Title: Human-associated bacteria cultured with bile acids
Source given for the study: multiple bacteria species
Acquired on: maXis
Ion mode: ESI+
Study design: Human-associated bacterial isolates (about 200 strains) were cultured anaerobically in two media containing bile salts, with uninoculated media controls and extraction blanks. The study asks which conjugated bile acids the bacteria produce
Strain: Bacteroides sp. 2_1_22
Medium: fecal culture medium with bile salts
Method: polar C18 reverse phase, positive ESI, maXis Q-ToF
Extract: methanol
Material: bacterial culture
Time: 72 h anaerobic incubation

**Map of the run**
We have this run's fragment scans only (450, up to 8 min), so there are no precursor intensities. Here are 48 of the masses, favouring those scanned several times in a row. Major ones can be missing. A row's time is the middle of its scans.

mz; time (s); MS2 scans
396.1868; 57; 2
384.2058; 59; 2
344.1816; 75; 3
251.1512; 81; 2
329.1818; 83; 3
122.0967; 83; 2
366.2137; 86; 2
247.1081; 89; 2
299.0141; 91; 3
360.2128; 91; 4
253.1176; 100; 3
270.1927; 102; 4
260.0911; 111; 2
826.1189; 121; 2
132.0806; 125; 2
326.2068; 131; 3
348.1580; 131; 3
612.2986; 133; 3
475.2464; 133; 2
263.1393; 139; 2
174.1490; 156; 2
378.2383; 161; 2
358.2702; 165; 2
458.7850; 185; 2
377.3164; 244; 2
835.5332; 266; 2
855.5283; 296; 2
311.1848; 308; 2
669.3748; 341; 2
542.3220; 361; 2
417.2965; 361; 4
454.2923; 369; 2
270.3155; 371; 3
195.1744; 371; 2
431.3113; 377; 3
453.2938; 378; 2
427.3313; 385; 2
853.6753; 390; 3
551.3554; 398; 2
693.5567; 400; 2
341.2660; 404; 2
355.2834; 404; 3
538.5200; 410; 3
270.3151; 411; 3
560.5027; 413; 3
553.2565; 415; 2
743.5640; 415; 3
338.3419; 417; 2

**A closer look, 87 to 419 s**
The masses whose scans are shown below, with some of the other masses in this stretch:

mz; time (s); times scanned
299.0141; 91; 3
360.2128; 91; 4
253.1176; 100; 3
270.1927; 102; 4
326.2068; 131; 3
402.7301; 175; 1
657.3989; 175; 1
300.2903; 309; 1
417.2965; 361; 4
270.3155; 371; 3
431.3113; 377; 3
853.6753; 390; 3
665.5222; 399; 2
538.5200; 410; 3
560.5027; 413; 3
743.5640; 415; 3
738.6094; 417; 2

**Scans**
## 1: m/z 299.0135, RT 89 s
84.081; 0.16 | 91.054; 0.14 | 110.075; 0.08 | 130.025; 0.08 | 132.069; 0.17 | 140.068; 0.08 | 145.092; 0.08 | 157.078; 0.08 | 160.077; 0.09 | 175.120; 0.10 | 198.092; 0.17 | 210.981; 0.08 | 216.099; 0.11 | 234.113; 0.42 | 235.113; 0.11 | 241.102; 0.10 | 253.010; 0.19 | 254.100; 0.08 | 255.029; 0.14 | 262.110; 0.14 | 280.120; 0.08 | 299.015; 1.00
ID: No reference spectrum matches. Formula: undetermined. By mass alone: 91.054 C7H7+, 84.081 C5H10N+. Possible markers: 91.054 (benzyl or tropylium), 84.081 (lysine or pipecolate immonium).

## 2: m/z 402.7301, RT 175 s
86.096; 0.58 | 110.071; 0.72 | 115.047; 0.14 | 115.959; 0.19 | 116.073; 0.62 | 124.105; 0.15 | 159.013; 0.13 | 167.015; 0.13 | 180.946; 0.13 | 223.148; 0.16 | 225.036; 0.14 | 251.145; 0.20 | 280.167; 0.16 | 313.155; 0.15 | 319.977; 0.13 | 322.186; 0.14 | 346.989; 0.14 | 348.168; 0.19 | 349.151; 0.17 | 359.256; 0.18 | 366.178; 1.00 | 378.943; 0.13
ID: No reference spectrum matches. Formula: undetermined. By mass alone: 110.071 C5H8N3+, 86.096 C5H12N+. Possible markers: 110.071 (histidine immonium), 86.096 (leucine or isoleucine immonium).

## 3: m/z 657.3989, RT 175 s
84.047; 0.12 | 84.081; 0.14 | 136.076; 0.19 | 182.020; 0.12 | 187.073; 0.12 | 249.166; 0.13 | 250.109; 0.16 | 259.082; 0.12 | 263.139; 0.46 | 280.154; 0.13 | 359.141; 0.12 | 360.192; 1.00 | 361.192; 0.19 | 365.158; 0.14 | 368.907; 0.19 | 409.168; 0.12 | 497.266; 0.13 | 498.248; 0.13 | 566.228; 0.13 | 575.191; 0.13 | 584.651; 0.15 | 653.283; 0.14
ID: C34H53N6O7+; most likely C34H52N6O7 as [M+H]+. No structure assigned. This scan alone may not settle the call.
Ranked candidates for C34H52N6O7 [M+H]+: CC(C)C(N)C(=O)NC(C(=O)NC(C(=O)N1CCCC1C(=O)N1CCCC1C(=O)NC(Cc1ccccc1)C(=O)O)C(C)C)C(C)C: 0.23; none of these: 0.77
Peaks: 84.081: C5H10N+; 136.076: C8H10NO+; 182.020: C6H4N3O4+; 187.073: C8H7N6+; 249.166: C8H21N6O3+; 250.109: C14H12N5+; 263.139: C14H19N2O3+; 360.192: C19H26N3O4+; 361.192: C23H25N2O2+; 498.248: C28H36NO7+

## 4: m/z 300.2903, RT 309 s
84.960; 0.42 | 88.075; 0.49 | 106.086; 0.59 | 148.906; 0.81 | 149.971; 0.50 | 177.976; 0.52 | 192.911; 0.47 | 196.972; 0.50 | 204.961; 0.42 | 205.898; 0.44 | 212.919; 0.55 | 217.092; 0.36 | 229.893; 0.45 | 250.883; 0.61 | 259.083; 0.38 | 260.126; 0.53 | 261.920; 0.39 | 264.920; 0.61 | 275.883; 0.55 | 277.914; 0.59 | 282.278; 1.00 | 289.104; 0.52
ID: Composition C18H38NO2+; not identified further. Some main peaks are unassigned, so the spectrum may be mixed.

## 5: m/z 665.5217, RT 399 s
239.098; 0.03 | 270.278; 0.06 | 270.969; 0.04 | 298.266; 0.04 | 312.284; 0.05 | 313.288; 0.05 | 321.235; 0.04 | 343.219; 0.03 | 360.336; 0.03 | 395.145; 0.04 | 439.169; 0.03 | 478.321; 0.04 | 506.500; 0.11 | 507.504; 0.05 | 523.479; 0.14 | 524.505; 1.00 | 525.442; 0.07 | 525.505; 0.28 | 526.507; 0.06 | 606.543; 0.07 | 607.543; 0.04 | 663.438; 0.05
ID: C35H74N2O7P+; most likely C35H73N2O7P as [M+H]+. No structure assigned.
Peaks: 270.278: C17H36NO+; 313.288: C23H37+; 524.505: C33H66NO3+; 525.442: C32H62O3P+

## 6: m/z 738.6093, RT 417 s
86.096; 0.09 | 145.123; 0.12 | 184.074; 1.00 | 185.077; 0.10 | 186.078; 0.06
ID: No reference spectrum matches. Formula: undetermined. By mass alone: 145.123 C8H17O2+, 86.096 C5H12N+.

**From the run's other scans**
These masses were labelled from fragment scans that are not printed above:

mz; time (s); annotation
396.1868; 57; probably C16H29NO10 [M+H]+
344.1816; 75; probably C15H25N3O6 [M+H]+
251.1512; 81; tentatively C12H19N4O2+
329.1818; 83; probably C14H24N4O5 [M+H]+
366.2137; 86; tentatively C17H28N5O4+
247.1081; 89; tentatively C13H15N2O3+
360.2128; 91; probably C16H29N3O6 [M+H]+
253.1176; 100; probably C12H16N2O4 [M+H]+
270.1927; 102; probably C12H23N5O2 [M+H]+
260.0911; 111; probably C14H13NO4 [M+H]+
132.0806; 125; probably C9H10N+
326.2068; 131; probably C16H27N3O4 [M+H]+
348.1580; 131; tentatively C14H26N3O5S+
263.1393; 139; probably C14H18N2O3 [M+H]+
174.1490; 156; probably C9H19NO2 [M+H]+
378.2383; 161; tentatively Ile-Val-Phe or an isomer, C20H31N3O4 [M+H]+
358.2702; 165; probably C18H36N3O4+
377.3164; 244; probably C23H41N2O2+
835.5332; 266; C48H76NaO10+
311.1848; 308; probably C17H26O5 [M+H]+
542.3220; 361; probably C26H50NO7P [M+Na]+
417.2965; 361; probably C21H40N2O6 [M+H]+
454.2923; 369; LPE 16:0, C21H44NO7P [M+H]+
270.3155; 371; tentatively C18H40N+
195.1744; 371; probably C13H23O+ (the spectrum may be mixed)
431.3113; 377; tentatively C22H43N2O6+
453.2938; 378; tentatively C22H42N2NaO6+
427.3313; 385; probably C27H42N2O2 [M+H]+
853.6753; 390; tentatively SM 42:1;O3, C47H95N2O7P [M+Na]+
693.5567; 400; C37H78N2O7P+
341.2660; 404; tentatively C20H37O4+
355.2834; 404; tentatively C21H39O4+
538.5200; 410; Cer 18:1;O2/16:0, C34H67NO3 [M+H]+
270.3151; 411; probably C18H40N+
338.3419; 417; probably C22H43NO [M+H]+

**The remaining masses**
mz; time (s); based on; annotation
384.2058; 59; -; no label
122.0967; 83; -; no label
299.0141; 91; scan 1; no label
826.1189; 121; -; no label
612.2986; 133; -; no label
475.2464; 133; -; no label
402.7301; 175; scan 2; no label
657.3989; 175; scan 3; probably C34H52N6O7 [M+H]+
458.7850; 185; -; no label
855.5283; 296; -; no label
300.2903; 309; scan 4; probably C18H38NO2+ (the spectrum may be mixed)
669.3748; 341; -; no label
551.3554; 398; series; likely a PEG-type polymer or detergent, one of a series with steps of C2H4O
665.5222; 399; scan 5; probably C35H73N2O7P [M+H]+
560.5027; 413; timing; probably [M+Na]+ of the molecule that gives 538.5200 (Cer 18:1;O2/16:0)
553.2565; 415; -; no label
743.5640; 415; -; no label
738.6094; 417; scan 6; no label

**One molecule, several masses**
- At 410 s, 2 masses probably come from one molecule, Cer 18:1;O2/16:0 (C34H67NO3): 538.5200 [M+H]+ and 560.5027 [M+Na]+.